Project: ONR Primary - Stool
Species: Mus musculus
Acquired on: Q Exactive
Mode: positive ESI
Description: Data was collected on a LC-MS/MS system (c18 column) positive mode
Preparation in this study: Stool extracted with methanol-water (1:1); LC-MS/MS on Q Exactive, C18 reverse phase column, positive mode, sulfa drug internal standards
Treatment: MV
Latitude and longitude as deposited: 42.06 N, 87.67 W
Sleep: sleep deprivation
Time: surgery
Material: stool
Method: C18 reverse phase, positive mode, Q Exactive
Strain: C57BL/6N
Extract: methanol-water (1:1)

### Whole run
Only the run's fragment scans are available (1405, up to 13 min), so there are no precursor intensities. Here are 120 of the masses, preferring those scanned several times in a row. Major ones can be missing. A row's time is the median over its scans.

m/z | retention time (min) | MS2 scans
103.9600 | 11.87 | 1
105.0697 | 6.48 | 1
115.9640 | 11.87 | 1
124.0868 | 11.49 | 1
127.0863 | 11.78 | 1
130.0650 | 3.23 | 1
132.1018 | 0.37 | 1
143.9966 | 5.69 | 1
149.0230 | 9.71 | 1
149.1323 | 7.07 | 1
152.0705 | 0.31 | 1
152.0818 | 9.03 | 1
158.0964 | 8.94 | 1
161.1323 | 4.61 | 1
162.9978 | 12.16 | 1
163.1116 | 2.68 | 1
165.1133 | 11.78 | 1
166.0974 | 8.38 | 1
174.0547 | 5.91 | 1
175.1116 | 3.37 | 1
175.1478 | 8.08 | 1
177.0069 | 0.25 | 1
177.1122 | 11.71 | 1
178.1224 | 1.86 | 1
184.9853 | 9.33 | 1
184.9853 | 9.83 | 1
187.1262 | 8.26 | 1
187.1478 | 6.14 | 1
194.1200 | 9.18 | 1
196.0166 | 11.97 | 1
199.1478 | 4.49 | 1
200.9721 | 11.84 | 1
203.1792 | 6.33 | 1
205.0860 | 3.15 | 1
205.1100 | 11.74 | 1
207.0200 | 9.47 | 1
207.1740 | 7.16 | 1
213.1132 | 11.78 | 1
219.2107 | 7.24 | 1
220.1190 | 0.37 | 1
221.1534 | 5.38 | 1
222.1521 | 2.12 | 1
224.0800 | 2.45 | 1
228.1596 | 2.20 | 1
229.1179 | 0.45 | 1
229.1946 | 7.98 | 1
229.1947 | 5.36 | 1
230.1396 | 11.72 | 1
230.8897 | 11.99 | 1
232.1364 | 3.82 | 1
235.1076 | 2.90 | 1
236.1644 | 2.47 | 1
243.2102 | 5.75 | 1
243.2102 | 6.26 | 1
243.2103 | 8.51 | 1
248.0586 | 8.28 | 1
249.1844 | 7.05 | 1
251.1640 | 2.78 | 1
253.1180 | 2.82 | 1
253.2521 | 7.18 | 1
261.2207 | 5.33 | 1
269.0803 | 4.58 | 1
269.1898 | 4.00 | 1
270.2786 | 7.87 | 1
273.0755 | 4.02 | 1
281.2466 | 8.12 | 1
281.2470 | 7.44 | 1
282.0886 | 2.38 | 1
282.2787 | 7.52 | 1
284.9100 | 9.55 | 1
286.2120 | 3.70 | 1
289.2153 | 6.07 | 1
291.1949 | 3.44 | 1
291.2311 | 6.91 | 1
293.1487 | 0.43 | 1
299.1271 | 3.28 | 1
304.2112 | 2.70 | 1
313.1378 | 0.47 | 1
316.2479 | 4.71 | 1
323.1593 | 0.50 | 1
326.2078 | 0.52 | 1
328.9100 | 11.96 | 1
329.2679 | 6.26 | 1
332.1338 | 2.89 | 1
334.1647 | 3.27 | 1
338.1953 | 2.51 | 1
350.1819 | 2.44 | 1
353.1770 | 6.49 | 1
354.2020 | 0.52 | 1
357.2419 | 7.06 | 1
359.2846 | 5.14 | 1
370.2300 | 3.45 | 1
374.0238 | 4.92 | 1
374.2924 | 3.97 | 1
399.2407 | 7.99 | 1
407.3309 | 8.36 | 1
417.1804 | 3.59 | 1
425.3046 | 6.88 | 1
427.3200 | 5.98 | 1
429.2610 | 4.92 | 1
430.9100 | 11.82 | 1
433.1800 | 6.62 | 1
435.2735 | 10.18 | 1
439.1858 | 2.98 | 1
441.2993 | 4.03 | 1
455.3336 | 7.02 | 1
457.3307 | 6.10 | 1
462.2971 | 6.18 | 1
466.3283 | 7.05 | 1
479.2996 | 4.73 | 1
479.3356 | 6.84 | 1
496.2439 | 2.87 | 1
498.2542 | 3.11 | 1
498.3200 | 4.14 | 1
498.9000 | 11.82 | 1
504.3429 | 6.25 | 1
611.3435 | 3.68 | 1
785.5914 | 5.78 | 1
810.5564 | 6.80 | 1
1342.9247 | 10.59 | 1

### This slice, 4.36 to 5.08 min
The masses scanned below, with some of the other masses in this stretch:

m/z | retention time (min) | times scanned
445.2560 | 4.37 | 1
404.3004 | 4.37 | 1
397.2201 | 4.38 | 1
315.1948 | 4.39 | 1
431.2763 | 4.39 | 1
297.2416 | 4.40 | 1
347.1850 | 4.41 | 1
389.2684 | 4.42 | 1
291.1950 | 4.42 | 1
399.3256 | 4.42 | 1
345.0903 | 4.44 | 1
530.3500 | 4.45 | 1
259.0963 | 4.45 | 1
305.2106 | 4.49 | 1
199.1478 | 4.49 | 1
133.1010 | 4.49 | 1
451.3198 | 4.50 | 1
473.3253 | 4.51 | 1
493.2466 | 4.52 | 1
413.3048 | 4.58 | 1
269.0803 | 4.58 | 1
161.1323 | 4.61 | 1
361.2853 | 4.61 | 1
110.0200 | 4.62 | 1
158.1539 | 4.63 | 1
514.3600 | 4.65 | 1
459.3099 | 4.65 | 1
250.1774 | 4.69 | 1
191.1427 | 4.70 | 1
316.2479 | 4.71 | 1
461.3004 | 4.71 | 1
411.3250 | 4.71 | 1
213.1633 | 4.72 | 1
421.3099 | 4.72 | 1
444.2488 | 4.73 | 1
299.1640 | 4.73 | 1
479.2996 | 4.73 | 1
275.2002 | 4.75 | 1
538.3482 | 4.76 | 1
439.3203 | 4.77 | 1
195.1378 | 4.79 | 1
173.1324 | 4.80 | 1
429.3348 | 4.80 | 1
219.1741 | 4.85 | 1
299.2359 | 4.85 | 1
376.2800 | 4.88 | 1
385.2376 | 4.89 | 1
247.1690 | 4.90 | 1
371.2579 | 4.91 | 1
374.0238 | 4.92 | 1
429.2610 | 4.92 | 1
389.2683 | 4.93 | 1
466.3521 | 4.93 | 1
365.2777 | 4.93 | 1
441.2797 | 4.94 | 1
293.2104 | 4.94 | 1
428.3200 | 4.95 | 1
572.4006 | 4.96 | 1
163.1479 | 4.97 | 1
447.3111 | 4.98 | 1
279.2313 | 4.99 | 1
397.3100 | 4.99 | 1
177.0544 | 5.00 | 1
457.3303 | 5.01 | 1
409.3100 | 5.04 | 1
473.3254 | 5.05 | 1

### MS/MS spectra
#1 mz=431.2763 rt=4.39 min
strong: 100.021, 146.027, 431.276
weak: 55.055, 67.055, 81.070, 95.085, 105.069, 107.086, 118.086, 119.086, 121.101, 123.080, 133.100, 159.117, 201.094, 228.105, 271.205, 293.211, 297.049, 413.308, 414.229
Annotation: The ion is C24H40NaO5+. A better scan would help confirm this.

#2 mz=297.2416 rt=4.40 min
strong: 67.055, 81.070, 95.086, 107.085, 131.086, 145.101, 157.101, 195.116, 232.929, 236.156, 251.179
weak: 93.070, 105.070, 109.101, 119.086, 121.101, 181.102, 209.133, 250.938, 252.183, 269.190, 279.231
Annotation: The ion is C18H33O3+.
Peak formulas, by exact mass:
m/z 67.055 C5H7+
m/z 81.070 C6H9+
m/z 93.070 C7H9+
m/z 95.086 C7H11+
m/z 105.070 C8H9+
m/z 107.085 C8H11+
m/z 109.101 C8H13+
m/z 119.086 C9H11+
m/z 121.101 C9H13+
m/z 131.086 C10H11+
m/z 145.101 C11H13+
m/z 157.101 C12H13+
m/z 279.231 C18H31O2+ (H2O lost)

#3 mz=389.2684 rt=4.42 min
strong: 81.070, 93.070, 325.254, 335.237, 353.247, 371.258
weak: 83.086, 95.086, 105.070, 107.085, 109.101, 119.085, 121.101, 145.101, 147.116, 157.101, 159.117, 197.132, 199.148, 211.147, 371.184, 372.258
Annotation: The ion is C24H37O4+. Likely class: Steroids and steroid derivatives. A better scan would help confirm this.
Peak formulas, by exact mass:
m/z 81.070 C6H9+
m/z 83.086 C6H11+
m/z 93.070 C7H9+
m/z 95.086 C7H11+
m/z 105.070 C8H9+
m/z 107.085 C8H11+
m/z 109.101 C8H13+
m/z 119.085 C9H11+
m/z 121.101 C9H13+
m/z 145.101 C11H13+
m/z 147.116 C11H15+
m/z 157.101 C12H13+
m/z 159.117 C12H15+
m/z 197.132 C15H17+
m/z 199.148 C15H19+
m/z 211.147 C16H19+
m/z 335.237 C24H31O+ (3 H2O lost)
m/z 353.247 C24H33O2+ (2 H2O lost)
m/z 371.258 C24H35O3+ (H2O lost)

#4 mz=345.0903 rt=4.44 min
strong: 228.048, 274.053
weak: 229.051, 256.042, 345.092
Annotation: Likely formula C17H16N2O4S ([M+H]+, ion C17H17N2O4S+). A better scan would help confirm this.
Peak formulas, by exact mass:
m/z 228.048 C13H10NOS+
m/z 256.042 C14H10NO2S+ (C3H7NO2 lost)
m/z 274.053 C14H12NO3S+ (C3H5NO lost)
m/z 345.092 C17H17N2O4S+ precursor

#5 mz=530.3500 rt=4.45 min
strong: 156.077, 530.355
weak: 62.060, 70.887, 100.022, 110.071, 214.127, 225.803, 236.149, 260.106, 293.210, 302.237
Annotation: Fragments with one fitting formula: 156.077 C6H10N3O2+, 110.071 C5H8N3+, 62.060 C2H8NO+. Often a marker: 110.071 (histidine immonium); isomers are possible.

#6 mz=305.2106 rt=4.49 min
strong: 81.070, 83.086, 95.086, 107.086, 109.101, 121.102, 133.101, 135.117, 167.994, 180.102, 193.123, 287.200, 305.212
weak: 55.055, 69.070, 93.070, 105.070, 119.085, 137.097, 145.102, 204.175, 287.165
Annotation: Likely formula C19H28O3 ([M+H]+, ion C19H29O3+).
Peak formulas, by exact mass:
m/z 55.055 C4H7+
m/z 69.070 C5H9+
m/z 81.070 C6H9+
m/z 83.086 C6H11+
m/z 93.070 C7H9+
m/z 95.086 C7H11+
m/z 105.070 C8H9+
m/z 107.086 C8H11+
m/z 109.101 C8H13+
m/z 119.085 C9H11+
m/z 121.102 C9H13+
m/z 133.101 C10H13+
m/z 135.117 C10H15+
m/z 137.097 C9H13O+
m/z 145.102 C11H13+
m/z 193.123 C12H17O2+
m/z 287.200 C19H27O2+ (H2O lost)
m/z 305.212 C19H29O3+ precursor
Possible structures for C19H28O3 [M+H]+ (probability):
11-Ketoandrosterone, CC12CC(=O)C3C(CCC4CC(O)CCC43C)C1CCC2=O: 4%
CC1=C2CCC(C)C(C)(CCC3=CC(=O)OC3O)C2CCC1: 4%
C=C(C=O)CCC1C(=C)CCC2C(C)(C(=O)O)CCCC12C: 3%
other: 89%

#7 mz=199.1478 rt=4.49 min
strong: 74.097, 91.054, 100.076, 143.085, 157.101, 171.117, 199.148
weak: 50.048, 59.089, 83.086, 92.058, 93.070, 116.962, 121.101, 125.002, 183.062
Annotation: Best ion formula, uncertain: C15H19+.
Peak formulas, by exact mass:
m/z 83.086 C6H11+
m/z 91.054 C7H7+
m/z 93.070 C7H9+
m/z 121.101 C9H13+ (C6H6 lost)
m/z 143.085 C11H11+ (C4H8 lost)
m/z 157.101 C12H13+ (C3H6 lost)
m/z 171.117 C13H15+ (C2H4 lost)
m/z 199.148 C15H19+ precursor

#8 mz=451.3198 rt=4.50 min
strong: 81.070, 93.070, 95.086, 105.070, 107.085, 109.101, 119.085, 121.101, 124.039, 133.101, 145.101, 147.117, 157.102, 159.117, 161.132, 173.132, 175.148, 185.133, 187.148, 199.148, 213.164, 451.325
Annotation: Fragments with one fitting formula: 173.132 C13H17+, 161.132 C12H17+, 159.117 C12H15+, 157.102 C12H13+, 147.117 C11H15+, 145.101 C11H13+, 133.101 C10H13+, 124.039 C6H6NO2+, 121.101 C9H13+, 119.085 C9H11+, 109.101 C8H13+, 107.085 C8H11+, 105.070 C8H9+, 95.086 C7H11+, 93.070 C7H9+, 81.070 C6H9+.

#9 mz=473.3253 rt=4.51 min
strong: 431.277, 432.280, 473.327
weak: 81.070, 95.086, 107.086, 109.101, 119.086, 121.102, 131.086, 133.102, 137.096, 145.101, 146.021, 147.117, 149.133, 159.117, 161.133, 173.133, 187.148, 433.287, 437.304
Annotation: Best ion formula, uncertain: C27H46NaO5+.
Peak formulas, by exact mass:
m/z 95.086 C7H11+
m/z 121.102 C9H13+
m/z 145.101 C11H13+
m/z 159.117 C12H15+
m/z 173.133 C13H17+
m/z 431.277 C24H40NaO5+ (C3H6 lost)
m/z 473.327 C27H46NaO5+ precursor

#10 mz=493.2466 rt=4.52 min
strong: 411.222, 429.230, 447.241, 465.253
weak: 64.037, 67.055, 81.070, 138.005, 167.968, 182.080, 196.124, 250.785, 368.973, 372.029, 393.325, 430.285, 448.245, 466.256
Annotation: Ranked ion formulas (unconfirmed): C24H37N4O5S+, score 0.22. Mass differences fit CO to 465.253, CH2O2 to 447.241, CH2O2 + H2O to 429.230. Fragments with one fitting formula: 81.070 C6H9+.

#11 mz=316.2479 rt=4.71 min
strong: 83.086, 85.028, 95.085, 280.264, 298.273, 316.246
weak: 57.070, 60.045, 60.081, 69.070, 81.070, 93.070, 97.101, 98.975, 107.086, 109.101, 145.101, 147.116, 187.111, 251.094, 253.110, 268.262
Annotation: The ion is C17H34NO4+.
Peak formulas, by exact mass:
m/z 57.070 C4H9+
m/z 60.045 C2H6NO+
m/z 60.081 C3H10N+
m/z 69.070 C5H9+
m/z 81.070 C6H9+
m/z 83.086 C6H11+
m/z 85.028 C4H5O2+
m/z 93.070 C7H9+
m/z 95.085 C7H11+
m/z 97.101 C7H13+
m/z 107.086 C8H11+
m/z 109.101 C8H13+
m/z 145.101 C11H13+
m/z 147.116 C11H15+
m/z 316.246 C17H34NO4+ precursor

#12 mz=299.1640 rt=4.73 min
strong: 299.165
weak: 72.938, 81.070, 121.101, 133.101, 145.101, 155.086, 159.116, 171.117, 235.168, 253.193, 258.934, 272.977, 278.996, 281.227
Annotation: The ion is C19H23O3+.
Peak formulas, by exact mass:
m/z 81.070 C6H9+
m/z 121.101 C9H13+
m/z 133.101 C10H13+
m/z 145.101 C11H13+
m/z 155.086 C12H11+
m/z 159.116 C12H15+
m/z 171.117 C13H15+
m/z 299.165 C19H23O3+ precursor

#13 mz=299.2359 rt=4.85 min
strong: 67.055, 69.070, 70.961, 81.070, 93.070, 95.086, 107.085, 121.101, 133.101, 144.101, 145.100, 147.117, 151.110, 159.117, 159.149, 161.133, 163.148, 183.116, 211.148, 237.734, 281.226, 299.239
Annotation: The ion is C21H31O+.
Peak formulas, by exact mass:
m/z 67.055 C5H7+
m/z 69.070 C5H9+
m/z 81.070 C6H9+
m/z 93.070 C7H9+
m/z 95.086 C7H11+
m/z 107.085 C8H11+
m/z 121.101 C9H13+
m/z 133.101 C10H13+
m/z 145.100 C11H13+
m/z 147.117 C11H15+
m/z 159.117 C12H15+
m/z 161.133 C12H17+
m/z 163.148 C12H19+
m/z 183.116 C14H15+
m/z 211.148 C16H19+ (C5H12O lost)
m/z 281.226 C21H29+ (H2O lost)
m/z 299.239 C21H31O+ precursor

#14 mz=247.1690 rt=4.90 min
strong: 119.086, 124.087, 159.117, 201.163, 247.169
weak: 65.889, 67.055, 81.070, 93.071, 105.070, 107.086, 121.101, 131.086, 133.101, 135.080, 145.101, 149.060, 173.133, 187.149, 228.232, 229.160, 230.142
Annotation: The ion is C16H23O2+.
Peak formulas, by exact mass:
m/z 67.055 C5H7+
m/z 81.070 C6H9+
m/z 93.071 C7H9+
m/z 105.070 C8H9+
m/z 107.086 C8H11+
m/z 119.086 C9H11+
m/z 121.101 C9H13+
m/z 131.086 C10H11+
m/z 133.101 C10H13+
m/z 135.080 C9H11O+
m/z 145.101 C11H13+
m/z 149.060 C9H9O2+ (C7H14 lost)
m/z 159.117 C12H15+ (C4H8O2 lost)
m/z 173.133 C13H17+ (C3H6O2 lost)
m/z 187.149 C14H19+ (C2H4O2 lost)
m/z 201.163 C15H21+ (CH2O2 lost)
m/z 247.169 C16H23O2+ precursor
Possible structures for C16H22O2 [M+H]+ (probability):
C=C1CCCC2(C)CC3OC(=O)C4(CC4)C3CC12: 18%
CC1=C2C3OC(=O)C(C)(C)C3CCC2(C)C=CC1: 3%
other: 79%

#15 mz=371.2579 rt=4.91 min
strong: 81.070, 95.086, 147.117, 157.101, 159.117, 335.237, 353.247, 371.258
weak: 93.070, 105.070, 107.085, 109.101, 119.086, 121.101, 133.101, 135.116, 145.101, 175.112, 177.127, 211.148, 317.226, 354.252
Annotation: The ion is C24H35O3+. Likely class: Steroids and steroid derivatives.
Peak formulas, by exact mass:
m/z 81.070 C6H9+
m/z 93.070 C7H9+
m/z 95.086 C7H11+
m/z 105.070 C8H9+
m/z 107.085 C8H11+
m/z 109.101 C8H13+
m/z 119.086 C9H11+
m/z 121.101 C9H13+
m/z 133.101 C10H13+
m/z 135.116 C10H15+
m/z 145.101 C11H13+
m/z 147.117 C11H15+
m/z 157.101 C12H13+
m/z 159.117 C12H15+
m/z 175.112 C12H15O+
m/z 177.127 C12H17O+
m/z 211.148 C16H19+
m/z 317.226 C24H29+ (3 H2O lost)
m/z 335.237 C24H31O+ (2 H2O lost)
m/z 353.247 C24H33O2+ (H2O lost)
m/z 371.258 C24H35O3+ precursor

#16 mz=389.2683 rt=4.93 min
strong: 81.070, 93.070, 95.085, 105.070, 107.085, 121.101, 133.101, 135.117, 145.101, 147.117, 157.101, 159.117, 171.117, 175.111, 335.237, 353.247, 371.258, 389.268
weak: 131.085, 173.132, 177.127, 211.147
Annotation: The ion is C24H37O4+. Likely class: Steroids and steroid derivatives.
Peak formulas, by exact mass:
m/z 81.070 C6H9+
m/z 93.070 C7H9+
m/z 95.085 C7H11+
m/z 105.070 C8H9+
m/z 107.085 C8H11+
m/z 121.101 C9H13+
m/z 131.085 C10H11+
m/z 133.101 C10H13+
m/z 135.117 C10H15+
m/z 145.101 C11H13+
m/z 147.117 C11H15+
m/z 157.101 C12H13+
m/z 159.117 C12H15+
m/z 171.117 C13H15+
m/z 173.132 C13H17+
m/z 175.111 C12H15O+
m/z 177.127 C12H17O+
m/z 211.147 C16H19+
m/z 335.237 C24H31O+ (3 H2O lost)
m/z 353.247 C24H33O2+ (2 H2O lost)
m/z 371.258 C24H35O3+ (H2O lost)
m/z 389.268 C24H37O4+ precursor

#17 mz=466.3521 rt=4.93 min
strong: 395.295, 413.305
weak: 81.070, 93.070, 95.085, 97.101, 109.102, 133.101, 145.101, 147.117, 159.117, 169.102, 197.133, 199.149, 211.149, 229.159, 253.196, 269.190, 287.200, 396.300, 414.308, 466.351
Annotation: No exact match. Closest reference: trihydroxycholestanoic acid, CC(CCCC(C)C1CCC2C3C(O)CC4CC(O)CCC4(C)C3CC(O)C12C)C(=O)O ([M+NH4]+ 468.3684), shifted by -2.0157 (-H2). Likely C27H44O5, observed as [M+NH4]+. Treat the relationship as a lead only.
Peak formulas, by exact mass:
m/z 81.070 C6H9+
m/z 93.070 C7H9+
m/z 95.085 C7H11+
m/z 97.101 C7H13+
m/z 109.102 C8H13+
m/z 133.101 C10H13+
m/z 145.101 C11H13+
m/z 147.117 C11H15+
m/z 159.117 C12H15+
m/z 169.102 C13H13+
m/z 197.133 C15H17+
m/z 199.149 C15H19+
m/z 211.149 C16H19+
m/z 253.196 C19H25+
m/z 395.295 C27H39O2+
m/z 413.305 C27H41O3+ (2 H2O + NH3 lost)
m/z 466.351 C27H48NO5+ precursor

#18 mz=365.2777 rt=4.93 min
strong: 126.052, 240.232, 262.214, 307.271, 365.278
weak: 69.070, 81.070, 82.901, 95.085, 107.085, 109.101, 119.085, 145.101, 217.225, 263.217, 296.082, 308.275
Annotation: Lauramidopropyl betaine, CCCCCCCCCCCC(=O)NCCC[N+](C)(C)CC(=O)[O-] or a close isomer (C19H38N2O3, [M+Na]+). Likely class: Carboxylic acids and derivatives.
Peak formulas, by exact mass:
m/z 81.070 C6H9+
m/z 109.101 C8H13+
m/z 126.052 C4H9NNaO2+
m/z 145.101 C11H13+
m/z 240.232 C15H30NO+
m/z 262.214 C15H29NNaO+
m/z 307.271 C17H36N2NaO+ (C2H2O2 lost)
m/z 365.278 C19H38N2NaO3+ precursor

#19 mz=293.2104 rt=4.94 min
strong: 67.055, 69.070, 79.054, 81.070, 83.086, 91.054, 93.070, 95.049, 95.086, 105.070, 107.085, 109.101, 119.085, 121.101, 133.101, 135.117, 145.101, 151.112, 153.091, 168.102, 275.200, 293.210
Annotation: The ion is C18H29O3+.
Peak formulas, by exact mass:
m/z 67.055 C5H7+
m/z 69.070 C5H9+
m/z 79.054 C6H7+
m/z 81.070 C6H9+
m/z 83.086 C6H11+
m/z 91.054 C7H7+
m/z 93.070 C7H9+
m/z 95.049 C6H7O+
m/z 95.086 C7H11+
m/z 105.070 C8H9+
m/z 107.085 C8H11+
m/z 109.101 C8H13+
m/z 119.085 C9H11+
m/z 121.101 C9H13+
m/z 133.101 C10H13+
m/z 135.117 C10H15+
m/z 145.101 C11H13+
m/z 151.112 C10H15O+
m/z 153.091 C9H13O2+
m/z 275.200 C18H27O2+ (H2O lost)
m/z 293.210 C18H29O3+ precursor

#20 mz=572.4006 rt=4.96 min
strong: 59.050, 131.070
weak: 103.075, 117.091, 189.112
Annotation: Likely formula C27H54O11 ([M+NH4]+, ion C27H58NO11+).
Peak formulas, by exact mass:
m/z 59.050 C3H7O+
m/z 103.075 C5H11O2+
m/z 117.091 C6H13O2+
m/z 131.070 C6H11O3+
m/z 189.112 C9H17O4+
Possible structures for C27H54O11 [M+NH4]+ (probability):
CC(O)COC(C)COC(C)COC(C)COC(C)COC(C)COC(C)COC(C)COC(C)C(=O)O (in silico): 10%
CC(O)COC(C)COC(C)COC(C)C(=O)OC(C)COC(C)COC(C)COC(C)COC(C)CO: 8%
CC(O)COC(C)COC(C)COC(C)COC(C)COC(C)COC(C)COC(C)COCCC(=O)O: 7%
other: 75%

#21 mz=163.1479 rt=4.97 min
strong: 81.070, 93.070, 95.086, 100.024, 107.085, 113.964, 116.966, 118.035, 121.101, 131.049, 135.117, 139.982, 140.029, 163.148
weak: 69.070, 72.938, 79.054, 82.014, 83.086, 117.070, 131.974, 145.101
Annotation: The ion is C12H19+.
Peak formulas, by exact mass:
m/z 69.070 C5H9+ (C7H10 lost)
m/z 79.054 C6H7+ (C6H12 lost)
m/z 81.070 C6H9+ (C6H10 lost)
m/z 83.086 C6H11+ (C6H8 lost)
m/z 93.070 C7H9+ (C5H10 lost)
m/z 95.086 C7H11+ (C5H8 lost)
m/z 107.085 C8H11+ (C4H8 lost)
m/z 121.101 C9H13+ (C3H6 lost)
m/z 135.117 C10H15+ (C2H4 lost)
m/z 163.148 C12H19+ precursor

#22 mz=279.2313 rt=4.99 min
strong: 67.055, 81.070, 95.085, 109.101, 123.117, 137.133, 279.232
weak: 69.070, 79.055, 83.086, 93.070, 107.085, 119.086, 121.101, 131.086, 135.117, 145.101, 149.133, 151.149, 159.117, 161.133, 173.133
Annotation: The ion is C18H31O2+. Likely class: Fatty Acyls.
Peak formulas, by exact mass:
m/z 67.055 C5H7+
m/z 69.070 C5H9+
m/z 79.055 C6H7+
m/z 81.070 C6H9+
m/z 83.086 C6H11+
m/z 93.070 C7H9+
m/z 95.085 C7H11+
m/z 107.085 C8H11+
m/z 109.101 C8H13+
m/z 119.086 C9H11+
m/z 121.101 C9H13+
m/z 123.117 C9H15+
m/z 131.086 C10H11+
m/z 135.117 C10H15+
m/z 137.133 C10H17+
m/z 145.101 C11H13+
m/z 149.133 C11H17+
m/z 151.149 C11H19+
m/z 161.133 C12H17+
m/z 279.232 C18H31O2+ precursor

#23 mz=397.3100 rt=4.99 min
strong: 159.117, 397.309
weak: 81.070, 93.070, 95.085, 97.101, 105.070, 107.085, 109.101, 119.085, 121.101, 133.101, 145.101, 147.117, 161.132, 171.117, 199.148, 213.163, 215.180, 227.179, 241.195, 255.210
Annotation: The ion is C27H41O2+. Likely class: Steroids and steroid derivatives.
Peak formulas, by exact mass:
m/z 81.070 C6H9+
m/z 93.070 C7H9+
m/z 95.085 C7H11+
m/z 97.101 C7H13+
m/z 105.070 C8H9+
m/z 107.085 C8H11+
m/z 109.101 C8H13+
m/z 119.085 C9H11+
m/z 121.101 C9H13+
m/z 133.101 C10H13+
m/z 145.101 C11H13+
m/z 147.117 C11H15+
m/z 159.117 C12H15+
m/z 161.132 C12H17+
m/z 171.117 C13H15+
m/z 199.148 C15H19+
m/z 213.163 C16H21+
m/z 215.180 C16H23+
m/z 227.179 C17H23+
m/z 241.195 C18H25+
m/z 255.210 C19H27+
m/z 397.309 C27H41O2+ precursor

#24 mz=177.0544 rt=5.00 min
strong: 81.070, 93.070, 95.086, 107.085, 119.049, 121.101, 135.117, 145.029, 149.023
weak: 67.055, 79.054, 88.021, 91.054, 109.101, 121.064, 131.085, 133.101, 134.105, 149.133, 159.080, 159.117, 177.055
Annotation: The ion is C10H9O3+.
Peak formulas, by exact mass:
m/z 79.054 C6H7+ (C4H2O3 lost)
m/z 91.054 C7H7+ (C3H2O3 lost)
m/z 93.070 C7H9+ (C3O3 lost)
m/z 119.049 C8H7O+ (C2H2O2 lost)
m/z 121.064 C8H9O+ (C2O2 lost)
m/z 145.029 C9H5O2+ (CH4O lost)
m/z 149.023 C8H5O3+ (C2H4 lost)
m/z 177.055 C10H9O3+ precursor
Possible structures for C10H10O4 [M+H-H2O]+ (probability):
Monoethyl phthalate, CCOC(=O)c1ccccc1C(=O)O: 19%
other: 81%

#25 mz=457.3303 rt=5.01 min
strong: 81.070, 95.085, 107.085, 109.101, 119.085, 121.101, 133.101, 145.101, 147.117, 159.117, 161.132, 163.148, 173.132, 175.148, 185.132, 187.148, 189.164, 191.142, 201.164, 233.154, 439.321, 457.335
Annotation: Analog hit: Asiatic Acid | CC1CCC2(C(=O)O)CCC3(C)C(=CCC4C5(C)CC(O)C(O)C(C)(CO)C5CCC43C)C2C1C | [M+H-H2O]+ | delta -14.0157 | -CH2. Ion formula C29H45O4+. The link is tentative.
Peak formulas, by exact mass:
m/z 81.070 C6H9+
m/z 95.085 C7H11+
m/z 107.085 C8H11+
m/z 109.101 C8H13+
m/z 119.085 C9H11+
m/z 121.101 C9H13+
m/z 133.101 C10H13+
m/z 145.101 C11H13+
m/z 147.117 C11H15+
m/z 159.117 C12H15+
m/z 161.132 C12H17+
m/z 163.148 C12H19+
m/z 173.132 C13H17+
m/z 175.148 C13H19+
m/z 185.132 C14H17+
m/z 187.148 C14H19+
m/z 189.164 C14H21+
m/z 191.142 C13H19O+
m/z 201.164 C15H21+
m/z 233.154 C15H21O2+
m/z 439.321 C29H43O3+ (H2O lost)
m/z 457.335 C29H45O4+ precursor

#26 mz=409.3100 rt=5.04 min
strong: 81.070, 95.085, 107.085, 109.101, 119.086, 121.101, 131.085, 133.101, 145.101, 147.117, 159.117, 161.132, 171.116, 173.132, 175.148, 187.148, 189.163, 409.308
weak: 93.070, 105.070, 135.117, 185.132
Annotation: The ion is C28H41O2+.
Peak formulas, by exact mass:
m/z 81.070 C6H9+
m/z 93.070 C7H9+
m/z 95.085 C7H11+
m/z 105.070 C8H9+
m/z 107.085 C8H11+
m/z 109.101 C8H13+
m/z 119.086 C9H11+
m/z 121.101 C9H13+
m/z 131.085 C10H11+
m/z 133.101 C10H13+
m/z 135.117 C10H15+
m/z 145.101 C11H13+
m/z 147.117 C11H15+
m/z 159.117 C12H15+
m/z 161.132 C12H17+
m/z 171.116 C13H15+
m/z 173.132 C13H17+
m/z 175.148 C13H19+
m/z 185.132 C14H17+
m/z 187.148 C14H19+
m/z 189.163 C14H21+
m/z 409.308 C28H41O2+ precursor

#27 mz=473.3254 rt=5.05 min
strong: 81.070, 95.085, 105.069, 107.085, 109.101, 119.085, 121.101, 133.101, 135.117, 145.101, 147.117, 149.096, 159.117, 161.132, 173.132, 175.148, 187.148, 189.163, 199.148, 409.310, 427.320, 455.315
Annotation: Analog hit: Platanic acid | CC(=O)C1CCC2(C(=O)O)CCC3(C)C(CCC4C5(C)CCC(O)C(C)(C)C5CCC43C)C12 | [M+H]+ | delta +13.9793 | +O -H2. That gives C29H44O5 ([M+H]+). Suggests CH2 oxidized to a carbonyl. Treat the relationship as a lead only.
Peak formulas, by exact mass:
m/z 81.070 C6H9+
m/z 95.085 C7H11+
m/z 105.069 C8H9+
m/z 107.085 C8H11+
m/z 109.101 C8H13+
m/z 119.085 C9H11+
m/z 121.101 C9H13+
m/z 133.101 C10H13+
m/z 135.117 C10H15+
m/z 145.101 C11H13+
m/z 147.117 C11H15+
m/z 149.096 C10H13O+
m/z 159.117 C12H15+
m/z 161.132 C12H17+
m/z 173.132 C13H17+
m/z 175.148 C13H19+
m/z 187.148 C14H19+
m/z 189.163 C14H21+
m/z 409.310 C28H41O2+ (CH2O2 + H2O lost)
m/z 427.320 C28H43O3+ (CH2O2 lost)
m/z 455.315 C29H43O4+ (H2O lost)

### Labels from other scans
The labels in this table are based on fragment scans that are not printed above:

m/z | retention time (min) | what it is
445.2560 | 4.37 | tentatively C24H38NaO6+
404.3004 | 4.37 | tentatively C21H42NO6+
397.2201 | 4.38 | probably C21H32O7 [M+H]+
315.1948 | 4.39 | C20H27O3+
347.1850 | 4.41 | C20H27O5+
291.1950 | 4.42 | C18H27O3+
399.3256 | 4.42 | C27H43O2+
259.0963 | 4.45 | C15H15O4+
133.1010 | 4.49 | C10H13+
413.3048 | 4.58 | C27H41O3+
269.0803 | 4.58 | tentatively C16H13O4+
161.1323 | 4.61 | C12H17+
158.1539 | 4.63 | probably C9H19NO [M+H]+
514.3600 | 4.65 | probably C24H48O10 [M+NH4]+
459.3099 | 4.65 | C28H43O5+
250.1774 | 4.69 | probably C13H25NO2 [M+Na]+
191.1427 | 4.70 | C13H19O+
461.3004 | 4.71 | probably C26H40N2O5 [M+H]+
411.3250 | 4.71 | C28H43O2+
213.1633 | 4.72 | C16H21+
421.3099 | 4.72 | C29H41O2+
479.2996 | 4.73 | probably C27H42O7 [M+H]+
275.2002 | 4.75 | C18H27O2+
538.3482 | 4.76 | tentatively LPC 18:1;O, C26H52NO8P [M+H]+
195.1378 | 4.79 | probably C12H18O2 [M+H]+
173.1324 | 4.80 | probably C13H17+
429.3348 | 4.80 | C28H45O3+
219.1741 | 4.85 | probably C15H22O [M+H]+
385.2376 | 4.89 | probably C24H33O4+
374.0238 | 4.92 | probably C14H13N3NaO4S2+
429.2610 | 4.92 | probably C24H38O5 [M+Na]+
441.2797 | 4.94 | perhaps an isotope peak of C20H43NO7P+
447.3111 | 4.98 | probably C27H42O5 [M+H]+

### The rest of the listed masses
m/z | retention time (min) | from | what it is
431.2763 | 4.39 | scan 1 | probably C24H40NaO5+
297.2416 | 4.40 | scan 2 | C18H33O3+
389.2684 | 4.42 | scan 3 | probably C24H37O4+
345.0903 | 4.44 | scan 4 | probably C17H16N2O4S [M+H]+
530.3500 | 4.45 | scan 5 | not assigned
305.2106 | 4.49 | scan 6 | probably C19H28O3 [M+H]+
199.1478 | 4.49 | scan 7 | tentatively C15H19+
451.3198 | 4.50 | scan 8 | not assigned
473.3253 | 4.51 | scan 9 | tentatively C27H46NaO5+
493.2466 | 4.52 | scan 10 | not assigned
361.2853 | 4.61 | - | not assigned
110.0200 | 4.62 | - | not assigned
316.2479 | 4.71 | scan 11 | C17H34NO4+
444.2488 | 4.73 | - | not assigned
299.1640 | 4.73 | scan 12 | C19H23O3+
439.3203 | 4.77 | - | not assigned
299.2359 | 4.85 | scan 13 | C21H31O+
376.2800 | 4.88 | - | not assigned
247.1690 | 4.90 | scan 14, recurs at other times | C16H23O2+ (perhaps background, or a peak's tail)
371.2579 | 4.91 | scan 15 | C24H35O3+
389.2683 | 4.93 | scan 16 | C24H37O4+
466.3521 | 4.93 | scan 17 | probably C27H44O5 [M+NH4]+
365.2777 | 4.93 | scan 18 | Lauramidopropyl betaine or an isomer, C19H38N2O3 [M+Na]+, usually a lab contaminant
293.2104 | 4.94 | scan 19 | C18H29O3+
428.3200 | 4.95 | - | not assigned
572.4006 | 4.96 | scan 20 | probably C27H54O11 [M+NH4]+
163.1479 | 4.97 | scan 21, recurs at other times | C12H19+ (perhaps background, or a peak's tail)
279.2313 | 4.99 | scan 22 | C18H31O2+
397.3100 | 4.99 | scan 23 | C27H41O2+
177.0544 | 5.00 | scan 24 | C10H9O3+
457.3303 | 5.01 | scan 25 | C29H45O4+
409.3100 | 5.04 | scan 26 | C28H41O2+
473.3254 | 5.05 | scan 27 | probably C29H44O5 [M+H]+